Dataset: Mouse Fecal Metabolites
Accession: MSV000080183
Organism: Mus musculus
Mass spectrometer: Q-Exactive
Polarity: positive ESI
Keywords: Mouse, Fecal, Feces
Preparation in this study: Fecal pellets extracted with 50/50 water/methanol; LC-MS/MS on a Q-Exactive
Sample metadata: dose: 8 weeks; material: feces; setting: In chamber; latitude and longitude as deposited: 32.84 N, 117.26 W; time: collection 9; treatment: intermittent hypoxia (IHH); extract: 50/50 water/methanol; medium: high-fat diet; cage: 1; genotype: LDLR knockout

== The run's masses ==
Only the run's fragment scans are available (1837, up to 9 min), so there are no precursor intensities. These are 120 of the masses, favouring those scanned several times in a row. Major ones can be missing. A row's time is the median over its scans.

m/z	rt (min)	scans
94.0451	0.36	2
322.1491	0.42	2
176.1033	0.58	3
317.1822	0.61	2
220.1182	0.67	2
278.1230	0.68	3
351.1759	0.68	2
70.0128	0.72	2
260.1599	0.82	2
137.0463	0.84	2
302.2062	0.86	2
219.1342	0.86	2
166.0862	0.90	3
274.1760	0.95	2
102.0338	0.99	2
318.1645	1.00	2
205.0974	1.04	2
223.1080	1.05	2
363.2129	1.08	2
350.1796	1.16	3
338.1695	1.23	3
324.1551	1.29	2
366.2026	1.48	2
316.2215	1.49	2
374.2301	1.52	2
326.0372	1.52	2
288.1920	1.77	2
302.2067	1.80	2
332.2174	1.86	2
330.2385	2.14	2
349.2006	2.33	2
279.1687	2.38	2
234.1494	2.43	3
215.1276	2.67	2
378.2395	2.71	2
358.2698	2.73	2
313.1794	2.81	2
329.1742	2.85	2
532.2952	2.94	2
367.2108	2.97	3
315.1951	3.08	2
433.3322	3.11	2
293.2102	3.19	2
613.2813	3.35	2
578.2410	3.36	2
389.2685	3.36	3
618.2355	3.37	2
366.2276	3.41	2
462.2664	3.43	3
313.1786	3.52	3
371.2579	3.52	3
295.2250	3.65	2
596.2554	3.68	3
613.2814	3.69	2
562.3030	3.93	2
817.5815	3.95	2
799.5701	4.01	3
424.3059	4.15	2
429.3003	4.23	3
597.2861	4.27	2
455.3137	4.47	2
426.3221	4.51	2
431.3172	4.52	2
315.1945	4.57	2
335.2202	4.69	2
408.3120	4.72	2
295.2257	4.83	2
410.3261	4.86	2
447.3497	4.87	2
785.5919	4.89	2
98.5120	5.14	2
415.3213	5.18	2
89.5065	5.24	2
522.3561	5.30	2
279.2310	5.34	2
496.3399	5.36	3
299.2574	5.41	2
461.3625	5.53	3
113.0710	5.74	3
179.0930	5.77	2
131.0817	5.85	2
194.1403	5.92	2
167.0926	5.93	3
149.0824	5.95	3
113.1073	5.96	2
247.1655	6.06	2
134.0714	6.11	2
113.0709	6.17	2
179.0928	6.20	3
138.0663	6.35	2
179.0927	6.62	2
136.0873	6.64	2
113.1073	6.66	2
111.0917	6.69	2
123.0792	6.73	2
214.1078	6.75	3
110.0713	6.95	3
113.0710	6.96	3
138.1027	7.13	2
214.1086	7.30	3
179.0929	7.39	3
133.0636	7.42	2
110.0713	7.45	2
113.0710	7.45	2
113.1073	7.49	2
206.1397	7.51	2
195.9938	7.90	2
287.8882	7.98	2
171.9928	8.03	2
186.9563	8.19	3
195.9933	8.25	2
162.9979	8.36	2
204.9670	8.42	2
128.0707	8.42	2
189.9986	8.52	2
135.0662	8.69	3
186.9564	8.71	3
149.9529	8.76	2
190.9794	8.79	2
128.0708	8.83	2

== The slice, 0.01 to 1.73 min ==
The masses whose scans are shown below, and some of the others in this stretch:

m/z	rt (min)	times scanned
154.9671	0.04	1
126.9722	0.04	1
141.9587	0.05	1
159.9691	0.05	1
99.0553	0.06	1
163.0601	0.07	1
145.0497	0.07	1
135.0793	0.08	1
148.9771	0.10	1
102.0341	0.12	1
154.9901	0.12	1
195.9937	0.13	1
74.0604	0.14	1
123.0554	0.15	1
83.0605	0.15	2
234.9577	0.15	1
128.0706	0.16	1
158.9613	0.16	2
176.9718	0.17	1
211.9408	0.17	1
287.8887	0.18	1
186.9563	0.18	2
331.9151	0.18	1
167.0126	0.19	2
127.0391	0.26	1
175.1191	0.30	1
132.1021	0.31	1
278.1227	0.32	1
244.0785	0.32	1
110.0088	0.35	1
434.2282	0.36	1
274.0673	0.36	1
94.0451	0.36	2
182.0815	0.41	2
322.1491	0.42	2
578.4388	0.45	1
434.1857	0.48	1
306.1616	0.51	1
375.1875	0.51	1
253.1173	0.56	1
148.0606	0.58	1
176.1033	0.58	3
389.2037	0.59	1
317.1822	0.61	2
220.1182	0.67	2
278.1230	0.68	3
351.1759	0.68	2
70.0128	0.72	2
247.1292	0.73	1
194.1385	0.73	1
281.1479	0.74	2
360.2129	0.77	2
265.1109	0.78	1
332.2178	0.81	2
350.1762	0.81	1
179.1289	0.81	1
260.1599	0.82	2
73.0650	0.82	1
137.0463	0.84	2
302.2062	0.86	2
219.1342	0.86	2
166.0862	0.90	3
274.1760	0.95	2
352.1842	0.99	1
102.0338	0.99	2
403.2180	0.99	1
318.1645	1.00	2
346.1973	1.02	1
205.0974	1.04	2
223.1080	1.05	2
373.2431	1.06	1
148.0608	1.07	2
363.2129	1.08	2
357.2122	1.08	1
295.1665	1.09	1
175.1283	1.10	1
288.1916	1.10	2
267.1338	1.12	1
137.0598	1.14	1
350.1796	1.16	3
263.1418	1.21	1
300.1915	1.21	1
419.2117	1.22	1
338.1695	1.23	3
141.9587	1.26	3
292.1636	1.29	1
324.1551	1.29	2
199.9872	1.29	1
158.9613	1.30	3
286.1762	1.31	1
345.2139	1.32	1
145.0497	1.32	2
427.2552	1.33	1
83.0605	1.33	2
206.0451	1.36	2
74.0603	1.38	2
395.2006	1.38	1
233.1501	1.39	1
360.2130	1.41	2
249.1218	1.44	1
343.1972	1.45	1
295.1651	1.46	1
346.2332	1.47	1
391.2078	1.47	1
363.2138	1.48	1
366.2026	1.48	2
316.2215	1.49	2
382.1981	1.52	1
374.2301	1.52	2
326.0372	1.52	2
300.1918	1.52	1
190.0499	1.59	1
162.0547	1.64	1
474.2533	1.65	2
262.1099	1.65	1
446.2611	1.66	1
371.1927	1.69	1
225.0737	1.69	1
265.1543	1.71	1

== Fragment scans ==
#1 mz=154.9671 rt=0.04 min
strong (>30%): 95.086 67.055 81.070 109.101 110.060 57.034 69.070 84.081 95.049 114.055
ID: Reads as inorganic or metal-containing ion. A better scan would help confirm this. Confidence 0.75.

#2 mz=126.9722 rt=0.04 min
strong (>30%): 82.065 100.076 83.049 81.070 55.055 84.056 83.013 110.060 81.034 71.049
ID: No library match. No formula scored well.

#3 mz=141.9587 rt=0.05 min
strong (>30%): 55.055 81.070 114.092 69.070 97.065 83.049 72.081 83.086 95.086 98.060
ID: Reads as inorganic or metal-containing ion. A better scan would help confirm this. Confidence 0.78.

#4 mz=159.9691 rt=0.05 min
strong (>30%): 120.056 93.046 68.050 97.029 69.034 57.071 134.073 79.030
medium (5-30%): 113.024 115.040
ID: Reads as inorganic or metal-containing ion. A better scan would help confirm this. Confidence 0.66.

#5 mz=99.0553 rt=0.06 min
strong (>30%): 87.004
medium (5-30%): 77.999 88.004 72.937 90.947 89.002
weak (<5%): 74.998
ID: Ion formula C4H7N2O+; adduct and structure open. A better scan would help confirm this. Much of the strong signal is not assigned to this ion.

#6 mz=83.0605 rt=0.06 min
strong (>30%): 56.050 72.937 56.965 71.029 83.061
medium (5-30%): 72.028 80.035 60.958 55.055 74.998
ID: Tentatively Fomepizole, Cc1cn[nH]c1 (C4H6N2, [M+H]+).

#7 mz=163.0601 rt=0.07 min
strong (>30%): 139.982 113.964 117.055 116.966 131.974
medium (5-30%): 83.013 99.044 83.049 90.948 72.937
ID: Ion formula C6H11O5+; adduct and structure open. Another ion of the same compound would help confirm this. Much of the strong signal is not assigned to this ion.

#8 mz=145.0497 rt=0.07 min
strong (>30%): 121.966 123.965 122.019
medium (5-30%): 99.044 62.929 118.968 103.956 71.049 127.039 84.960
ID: Assigned ions: 127.039 C6H7O3+, 99.044 C5H7O2+, 71.049 C4H7O+. Ion formula C6H9O4+; adduct and structure open. Much of the strong signal is not assigned to this ion.

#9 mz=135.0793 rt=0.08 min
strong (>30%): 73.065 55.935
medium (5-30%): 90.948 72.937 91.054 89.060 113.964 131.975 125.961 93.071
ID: Best ion formula, uncertain: C9H11O+. A better scan would help confirm this.

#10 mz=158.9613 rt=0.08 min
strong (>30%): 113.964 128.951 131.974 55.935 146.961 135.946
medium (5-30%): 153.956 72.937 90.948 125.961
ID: Reads as salt cluster ion. Confidence 0.80.

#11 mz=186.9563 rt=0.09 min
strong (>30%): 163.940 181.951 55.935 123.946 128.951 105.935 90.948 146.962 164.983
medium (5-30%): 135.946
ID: Reads as inorganic or metal-containing ion. Confidence 0.80.

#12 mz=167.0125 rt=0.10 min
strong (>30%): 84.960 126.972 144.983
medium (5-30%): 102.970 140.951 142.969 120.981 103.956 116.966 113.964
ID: Reads as inorganic or metal-containing ion. Confidence 0.80.

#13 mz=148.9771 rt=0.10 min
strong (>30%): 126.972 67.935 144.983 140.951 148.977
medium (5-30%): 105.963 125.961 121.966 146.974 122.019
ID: Reads as inorganic or metal-containing ion. Confidence 0.80.

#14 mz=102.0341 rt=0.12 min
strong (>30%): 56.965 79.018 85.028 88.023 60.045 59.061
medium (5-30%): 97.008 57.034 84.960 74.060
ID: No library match. No formula scored well.

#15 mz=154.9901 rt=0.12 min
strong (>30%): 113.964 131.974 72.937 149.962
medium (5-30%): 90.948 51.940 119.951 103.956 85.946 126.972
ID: Reads as inorganic or metal-containing ion. Confidence 0.80.

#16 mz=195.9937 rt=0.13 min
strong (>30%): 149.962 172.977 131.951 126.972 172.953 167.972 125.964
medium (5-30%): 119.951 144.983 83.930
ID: Reads as inorganic or metal-containing ion. Confidence 0.80.

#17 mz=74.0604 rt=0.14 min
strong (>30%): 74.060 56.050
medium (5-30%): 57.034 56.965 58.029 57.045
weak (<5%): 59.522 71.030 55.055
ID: Fragment formulas: 58.029 C2H4NO+, 57.034 C3H5O+, 56.050 C3H6N+. C3H8NO+; most likely C3H7NO as [M+H]+. No structure assigned. Confidence 0.98.
Candidates for C3H7NO [M+H]+, with the chance of each: Aminoacetone, CC(=O)CN 26%; Propanamide, CCC(N)=O 4%; 3-Aminopropanal, NCCC=O 3%; none of these 67%

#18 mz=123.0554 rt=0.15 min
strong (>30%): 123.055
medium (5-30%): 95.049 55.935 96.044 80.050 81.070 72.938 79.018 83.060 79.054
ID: Fragments: 96.044 C5H6NO+, 80.050 C5H6N+, 79.018 C5H3O+. C6H7N2O+; most likely C6H6N2O as [M+H]+. No structure assigned.

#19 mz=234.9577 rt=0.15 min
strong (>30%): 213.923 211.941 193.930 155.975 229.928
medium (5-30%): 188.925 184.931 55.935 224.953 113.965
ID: Reads as inorganic or metal-containing ion. Confidence 0.80.

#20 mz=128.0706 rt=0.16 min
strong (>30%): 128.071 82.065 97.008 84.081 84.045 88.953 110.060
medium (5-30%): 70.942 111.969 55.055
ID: Peaks explained: 110.060 C6H8NO+, 84.081 C5H10N+, 84.045 C4H6NO+, 82.065 C5H8N+. C6H10NO2+; most likely C6H9NO2 as [M+H]+. No structure assigned. Confidence 0.79.
Candidates for C6H11NO3 [M+H-H2O]+, with the chance of each: Allysine, NC(CCCC=O)C(=O)O 10%; 5-oxo-norleucine, CC(=O)CCC(N)C(=O)O 5%; none of these 85%

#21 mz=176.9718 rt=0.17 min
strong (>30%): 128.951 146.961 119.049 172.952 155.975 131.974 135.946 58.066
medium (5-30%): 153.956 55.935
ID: Reads as inorganic or metal-containing ion. Confidence 0.80.

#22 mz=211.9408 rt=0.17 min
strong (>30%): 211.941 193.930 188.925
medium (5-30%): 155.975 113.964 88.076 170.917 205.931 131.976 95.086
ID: Reads as inorganic or metal-containing ion. Confidence 0.80.

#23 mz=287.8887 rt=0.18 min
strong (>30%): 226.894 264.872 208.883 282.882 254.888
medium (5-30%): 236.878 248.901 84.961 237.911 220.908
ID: Reads as inorganic or metal-containing ion. Confidence 0.80.

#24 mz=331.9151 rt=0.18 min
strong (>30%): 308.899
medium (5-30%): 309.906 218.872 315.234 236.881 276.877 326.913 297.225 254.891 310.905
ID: Reads as inorganic or metal-containing ion. Confidence 0.80.

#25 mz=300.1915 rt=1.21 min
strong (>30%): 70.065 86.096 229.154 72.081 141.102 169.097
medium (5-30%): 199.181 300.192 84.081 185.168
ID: [M+H]+ of C14H25N3O4; a weak lead is Ala-Pro-Ile, CCC(C)C(NC(=O)C1CCCN1C(=O)C(C)N)C(=O)O or something close to it. Confidence 0.51. Likely class: Carboxylic acids and derivatives.
Candidates for C14H25N3O4 [M+H]+, with the chance of each: Ala-Pro-Ile, CCC(C)C(NC(=O)C1CCCN1C(=O)C(C)N)C(=O)O 11%; Ala-Pro-Leu, CC(C)CC(NC(=O)C1CCCN1C(=O)C(C)N)C(=O)O 5%; none of these 84%

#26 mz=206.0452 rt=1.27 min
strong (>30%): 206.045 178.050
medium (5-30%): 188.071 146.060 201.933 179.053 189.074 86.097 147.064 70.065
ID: [M+H]+ of C10H7NO4, probably xanthurenic acid, O=C(O)c1cc(O)c2cccc(O)c2n1. Confidence 0.74. Likely class: Quinolines and derivatives.
Candidates for C10H7NO4 [M+H]+, with the chance of each: xanthurenic acid, O=C(O)c1cc(O)c2cccc(O)c2n1 74%; none of these 26%

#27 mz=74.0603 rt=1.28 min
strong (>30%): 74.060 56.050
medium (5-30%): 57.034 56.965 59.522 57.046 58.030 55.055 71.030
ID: Assigned ions: 58.030 C2H4NO+, 57.034 C3H5O+, 56.050 C3H6N+. C3H8NO+; most likely C3H7NO as [M+H]+. No structure assigned. Confidence 0.99.
Candidates for C3H7NO [M+H]+, with the chance of each: Aminoacetone, CC(=O)CN 27%; Propanamide, CCC(N)=O 4%; 3-Aminopropanal, NCCC=O 3%; none of these 66%

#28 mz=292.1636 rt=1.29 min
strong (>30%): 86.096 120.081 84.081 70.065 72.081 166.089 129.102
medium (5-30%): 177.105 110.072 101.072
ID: Best ion formula, uncertain: C13H23N3NaO3+. Another ion of the same compound would help confirm this. Confidence 0.67.

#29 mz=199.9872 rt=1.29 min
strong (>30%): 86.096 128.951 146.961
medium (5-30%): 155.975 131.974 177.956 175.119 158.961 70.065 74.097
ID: Reads as inorganic or metal-containing ion. Confidence 0.80.

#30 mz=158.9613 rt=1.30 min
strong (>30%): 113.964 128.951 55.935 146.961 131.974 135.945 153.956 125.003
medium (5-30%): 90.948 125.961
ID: Reads as salt cluster ion. Confidence 0.80.

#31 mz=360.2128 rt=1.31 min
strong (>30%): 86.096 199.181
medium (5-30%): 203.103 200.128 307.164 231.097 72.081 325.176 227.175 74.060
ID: Fragment formulas: 203.103 C8H15N2O4+, 199.181 C11H23N2O+, 86.096 C5H12N+. [M+H]+ of C16H29N3O6; a weak lead is Leu-Asp-Ile, CCC(C)C(NC(=O)C(CC(=O)O)NC(=O)C(N)CC(C)C)C(=O)O or something close to it. Confidence 0.51.

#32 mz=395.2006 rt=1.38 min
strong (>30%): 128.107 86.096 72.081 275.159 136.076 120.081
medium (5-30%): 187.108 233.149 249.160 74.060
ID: Assigned product ions: 128.107 C7H14NO+, 86.096 C5H12N+, 72.081 C4H10N+. Best ion formula, uncertain: C16H31N2O9+. Confidence 0.64.

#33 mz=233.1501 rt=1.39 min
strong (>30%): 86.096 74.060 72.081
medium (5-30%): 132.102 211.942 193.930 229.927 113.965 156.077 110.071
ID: C10H21N2O4+; most likely C10H20N2O4 as [M+H]+. No structure assigned. Confidence 0.93. Likely class: Carboxylic acids and derivatives. A better scan would help confirm this.
Candidates for C10H20N2O4 [M+H]+, with the chance of each: Threonylleucine, CC(C)CC(NC(=O)C(N)C(C)O)C(=O)O 6%; Thr-Ile, CCC(C)C(NC(=O)C(N)C(C)O)C(=O)O 5%; none of these 89%

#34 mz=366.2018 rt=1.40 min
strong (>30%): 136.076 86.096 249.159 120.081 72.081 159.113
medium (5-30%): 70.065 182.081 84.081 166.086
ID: Fragments: 136.076 C8H10NO+, 86.096 C5H12N+. [M+H]+ of C18H27N3O5; a weak lead is Leu-Tyr-Ala, CC(C)CC(N)C(=O)NC(Cc1ccc(O)cc1)C(=O)NC(C)C(=O)O or something close to it. Confidence 0.50. Likely class: Polypeptides.

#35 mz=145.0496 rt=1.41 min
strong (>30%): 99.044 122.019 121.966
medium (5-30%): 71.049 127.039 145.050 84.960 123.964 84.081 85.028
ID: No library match. No formula scored well. Losses from the precursor: H2O to 127.039, CH2O2 to 99.044, C2H4O2 to 85.028, C2H2O3 to 71.049. Low-mass fragments fit 85.028 C4H5O2+.

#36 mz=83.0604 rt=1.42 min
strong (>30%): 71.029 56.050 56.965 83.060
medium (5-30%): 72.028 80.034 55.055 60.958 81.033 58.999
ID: Best ion formula, uncertain: C4H7N2+. The call may need more than this one scan. Much of the strong signal is not assigned to this ion.

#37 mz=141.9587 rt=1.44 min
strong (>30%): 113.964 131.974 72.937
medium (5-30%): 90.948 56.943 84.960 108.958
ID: Reads as inorganic or metal-containing ion. Confidence 0.80.

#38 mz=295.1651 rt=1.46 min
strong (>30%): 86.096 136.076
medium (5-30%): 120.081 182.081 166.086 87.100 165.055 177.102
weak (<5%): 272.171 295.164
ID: Assigned product ions: 182.081 C9H12NO3+, 166.086 C9H12NO2+, 165.055 C9H9O3+, 136.076 C8H10NO+, 120.081 C8H10N+, 86.096 C5H12N+. C15H23N2O4+; most likely C15H22N2O4 as [M+H]+. No structure assigned. Confidence 0.96. Likely class: Carboxylic acids and derivatives.
Candidates for C15H22N2O4 [M+H]+, with the chance of each: Ile-Tyr, CCC(C)C(N)C(=O)NC(Cc1ccc(O)cc1)C(=O)O 27%; H-Leu-Tyr-OH, CC(C)CC(N)C(=O)NC(Cc1ccc(O)cc1)C(=O)O 11%; none of these 62%

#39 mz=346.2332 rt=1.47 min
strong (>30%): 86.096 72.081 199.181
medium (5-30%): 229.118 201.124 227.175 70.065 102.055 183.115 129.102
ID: Assigned ions: 229.118 C10H17N2O4+, 227.175 C12H23N2O2+, 201.124 C9H17N2O3+, 199.181 C11H23N2O+, 86.096 C5H12N+, 72.081 C4H10N+. [M+H]+ of C16H31N3O5; a weak lead is Leu-Thr-Ile, CCC(C)C(NC(=O)C(NC(=O)C(N)CC(C)C)C(C)O)C(=O)O or something close to it. Confidence 0.51. Likely class: Polypeptides.

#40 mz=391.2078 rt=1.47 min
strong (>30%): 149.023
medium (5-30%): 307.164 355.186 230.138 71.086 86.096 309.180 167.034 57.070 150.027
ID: C17H31N2O8+; most likely C17H30N2O8 as [M+H]+. No structure assigned. Confidence 0.92. Likely class: Carboxylic acids and derivatives. A better scan would help confirm this.
Candidates for C17H30N2O8 [M+H]+, with the chance of each: CC(C)CC(NCC(=O)C(O)C(O)C(O)CO)C(=O)N1CCCC1C(=O)O (in silico) 13%; none of these 87%

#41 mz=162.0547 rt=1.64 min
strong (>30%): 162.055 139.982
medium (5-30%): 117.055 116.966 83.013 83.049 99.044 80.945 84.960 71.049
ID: Best ion formula, uncertain: C9H8NO2+. Possibly formed in the source.

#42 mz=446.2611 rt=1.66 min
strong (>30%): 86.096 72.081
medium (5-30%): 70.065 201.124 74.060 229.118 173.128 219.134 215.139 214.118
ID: Fragment formulas: 86.096 C5H12N+, 72.081 C4H10N+. C19H36N5O7+; most likely C19H35N5O7 as [M+H]+. No structure assigned. Confidence 0.92.

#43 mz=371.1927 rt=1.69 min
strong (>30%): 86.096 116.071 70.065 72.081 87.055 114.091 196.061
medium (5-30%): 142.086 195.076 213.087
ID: Fragments: 116.071 C5H10NO2+, 114.091 C6H12NO+, 87.055 C3H7N2O+, 86.096 C5H12N+, 72.081 C4H10N+, 70.065 C4H8N+. C16H27N4O6+; most likely C16H26N4O6 as [M+H]+. No structure assigned. Confidence 1.00.

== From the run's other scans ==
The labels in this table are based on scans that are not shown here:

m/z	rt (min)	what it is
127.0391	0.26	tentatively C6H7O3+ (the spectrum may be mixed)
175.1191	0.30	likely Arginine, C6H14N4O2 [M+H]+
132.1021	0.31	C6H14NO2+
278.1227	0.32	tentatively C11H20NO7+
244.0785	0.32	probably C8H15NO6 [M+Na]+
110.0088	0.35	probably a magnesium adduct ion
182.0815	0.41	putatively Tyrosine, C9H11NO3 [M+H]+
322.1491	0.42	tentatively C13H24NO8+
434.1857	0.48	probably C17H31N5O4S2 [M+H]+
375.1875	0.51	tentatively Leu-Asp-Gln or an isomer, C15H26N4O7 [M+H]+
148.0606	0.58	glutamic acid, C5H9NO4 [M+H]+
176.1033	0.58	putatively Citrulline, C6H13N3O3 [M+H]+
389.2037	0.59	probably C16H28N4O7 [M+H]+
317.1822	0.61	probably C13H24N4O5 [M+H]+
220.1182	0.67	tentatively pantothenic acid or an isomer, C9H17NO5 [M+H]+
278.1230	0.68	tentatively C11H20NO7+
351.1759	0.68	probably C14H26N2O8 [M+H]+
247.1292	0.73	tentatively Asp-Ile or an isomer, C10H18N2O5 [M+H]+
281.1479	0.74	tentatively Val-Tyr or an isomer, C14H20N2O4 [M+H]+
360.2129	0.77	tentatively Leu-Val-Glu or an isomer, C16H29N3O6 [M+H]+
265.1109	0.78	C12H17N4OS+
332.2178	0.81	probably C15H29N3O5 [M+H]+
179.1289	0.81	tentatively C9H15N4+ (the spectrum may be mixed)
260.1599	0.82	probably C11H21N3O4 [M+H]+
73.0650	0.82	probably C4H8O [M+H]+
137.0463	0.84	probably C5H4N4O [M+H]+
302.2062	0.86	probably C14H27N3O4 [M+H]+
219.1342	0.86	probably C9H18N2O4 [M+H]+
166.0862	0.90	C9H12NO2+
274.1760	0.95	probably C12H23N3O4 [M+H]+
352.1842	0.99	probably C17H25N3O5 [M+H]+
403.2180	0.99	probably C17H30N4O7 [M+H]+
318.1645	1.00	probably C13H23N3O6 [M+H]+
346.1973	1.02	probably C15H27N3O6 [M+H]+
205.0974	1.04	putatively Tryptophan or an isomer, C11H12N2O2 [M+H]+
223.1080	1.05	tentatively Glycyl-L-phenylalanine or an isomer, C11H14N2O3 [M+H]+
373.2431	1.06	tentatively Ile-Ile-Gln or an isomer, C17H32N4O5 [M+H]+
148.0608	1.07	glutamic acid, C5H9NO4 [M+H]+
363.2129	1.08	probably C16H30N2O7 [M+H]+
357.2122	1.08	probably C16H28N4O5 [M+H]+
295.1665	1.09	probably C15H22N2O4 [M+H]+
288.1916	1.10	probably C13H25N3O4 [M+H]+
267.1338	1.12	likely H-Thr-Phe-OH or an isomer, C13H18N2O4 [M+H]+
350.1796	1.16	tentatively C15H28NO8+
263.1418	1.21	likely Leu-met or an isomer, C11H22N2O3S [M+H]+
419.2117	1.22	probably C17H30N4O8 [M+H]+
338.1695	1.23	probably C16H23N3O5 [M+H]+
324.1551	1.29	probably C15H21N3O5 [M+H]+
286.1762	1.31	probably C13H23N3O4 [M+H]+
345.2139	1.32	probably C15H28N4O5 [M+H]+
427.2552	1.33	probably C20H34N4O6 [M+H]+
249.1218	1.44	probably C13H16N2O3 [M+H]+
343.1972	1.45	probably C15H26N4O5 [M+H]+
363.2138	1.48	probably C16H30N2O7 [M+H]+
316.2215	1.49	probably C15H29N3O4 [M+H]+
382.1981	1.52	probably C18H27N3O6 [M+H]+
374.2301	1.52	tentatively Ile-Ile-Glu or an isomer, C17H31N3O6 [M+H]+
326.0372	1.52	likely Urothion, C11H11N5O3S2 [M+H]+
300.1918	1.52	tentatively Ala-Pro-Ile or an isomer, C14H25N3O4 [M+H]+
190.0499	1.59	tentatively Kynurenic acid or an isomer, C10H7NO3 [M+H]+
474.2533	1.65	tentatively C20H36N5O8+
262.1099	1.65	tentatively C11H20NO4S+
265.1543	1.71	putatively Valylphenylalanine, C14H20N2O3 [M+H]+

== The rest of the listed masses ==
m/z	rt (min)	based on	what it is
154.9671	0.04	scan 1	probably an inorganic or metal-containing ion
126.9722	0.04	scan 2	unlabelled
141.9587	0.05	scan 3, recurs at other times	probably an inorganic or metal-containing ion (perhaps background, or a peak's tail)
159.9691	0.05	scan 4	probably an inorganic or metal-containing ion
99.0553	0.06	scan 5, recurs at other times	probably C4H7N2O+ (the spectrum may be mixed) (perhaps background, or a peak's tail)
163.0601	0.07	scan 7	probably C6H11O5+ (the spectrum may be mixed)
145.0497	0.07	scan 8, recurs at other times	probably C6H9O4+ (the spectrum may be mixed) (perhaps background, or a peak's tail)
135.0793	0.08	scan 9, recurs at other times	tentatively C9H11O+ (perhaps background, or a peak's tail)
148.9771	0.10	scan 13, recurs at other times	probably an inorganic or metal-containing ion (perhaps background, or a peak's tail)
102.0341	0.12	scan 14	unlabelled
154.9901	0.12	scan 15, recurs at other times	probably an inorganic or metal-containing ion (perhaps background, or a peak's tail)
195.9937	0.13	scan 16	probably an inorganic or metal-containing ion
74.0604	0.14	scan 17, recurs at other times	probably C3H7NO [M+H]+ (perhaps background, or a peak's tail)
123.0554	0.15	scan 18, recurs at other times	probably C6H6N2O [M+H]+ (perhaps background, or a peak's tail)
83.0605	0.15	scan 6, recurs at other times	tentatively Fomepizole, C4H6N2 [M+H]+ (perhaps background, or a peak's tail)
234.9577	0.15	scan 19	probably an inorganic or metal-containing ion
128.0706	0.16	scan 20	probably C6H9NO2 [M+H]+
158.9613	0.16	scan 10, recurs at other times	probably a salt cluster ion (perhaps background, or a peak's tail)
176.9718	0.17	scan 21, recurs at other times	probably an inorganic or metal-containing ion (perhaps background, or a peak's tail)
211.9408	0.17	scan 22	probably an inorganic or metal-containing ion
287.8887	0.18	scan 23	probably an inorganic or metal-containing ion
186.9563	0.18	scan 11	probably an inorganic or metal-containing ion
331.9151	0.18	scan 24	probably an inorganic or metal-containing ion
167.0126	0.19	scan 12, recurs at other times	probably an inorganic or metal-containing ion (perhaps background, or a peak's tail)
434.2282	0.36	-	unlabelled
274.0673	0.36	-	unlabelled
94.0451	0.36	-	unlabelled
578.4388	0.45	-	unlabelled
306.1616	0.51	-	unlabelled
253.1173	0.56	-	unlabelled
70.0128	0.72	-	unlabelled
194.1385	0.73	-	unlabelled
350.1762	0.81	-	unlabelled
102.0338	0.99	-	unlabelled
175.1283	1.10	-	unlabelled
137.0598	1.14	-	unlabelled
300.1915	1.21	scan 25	tentatively Ala-Pro-Ile or an isomer, C14H25N3O4 [M+H]+
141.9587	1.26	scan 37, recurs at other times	probably an inorganic or metal-containing ion (perhaps background, or a peak's tail)
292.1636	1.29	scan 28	tentatively C13H23N3NaO3+
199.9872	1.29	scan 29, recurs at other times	probably an inorganic or metal-containing ion (perhaps background, or a peak's tail)
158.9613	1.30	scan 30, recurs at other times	probably a salt cluster ion (perhaps background, or a peak's tail)
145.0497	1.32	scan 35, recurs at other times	unlabelled (perhaps background, or a peak's tail)
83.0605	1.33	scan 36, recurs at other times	tentatively C4H7N2+ (the spectrum may be mixed) (perhaps background, or a peak's tail)
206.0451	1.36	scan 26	likely xanthurenic acid, C10H7NO4 [M+H]+
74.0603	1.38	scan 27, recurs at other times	probably C3H7NO [M+H]+ (perhaps background, or a peak's tail)
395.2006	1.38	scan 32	tentatively C16H31N2O9+
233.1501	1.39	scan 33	probably C10H20N2O4 [M+H]+
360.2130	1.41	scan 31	tentatively Leu-Asp-Ile or an isomer, C16H29N3O6 [M+H]+
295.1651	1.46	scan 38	probably C15H22N2O4 [M+H]+
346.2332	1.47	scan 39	tentatively Leu-Thr-Ile or an isomer, C16H31N3O5 [M+H]+
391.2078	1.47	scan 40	probably C17H30N2O8 [M+H]+
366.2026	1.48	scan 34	tentatively Leu-Tyr-Ala or an isomer, C18H27N3O5 [M+H]+
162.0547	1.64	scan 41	tentatively C9H8NO2+
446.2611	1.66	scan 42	probably C19H35N5O7 [M+H]+
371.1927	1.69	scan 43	probably C16H26N4O6 [M+H]+
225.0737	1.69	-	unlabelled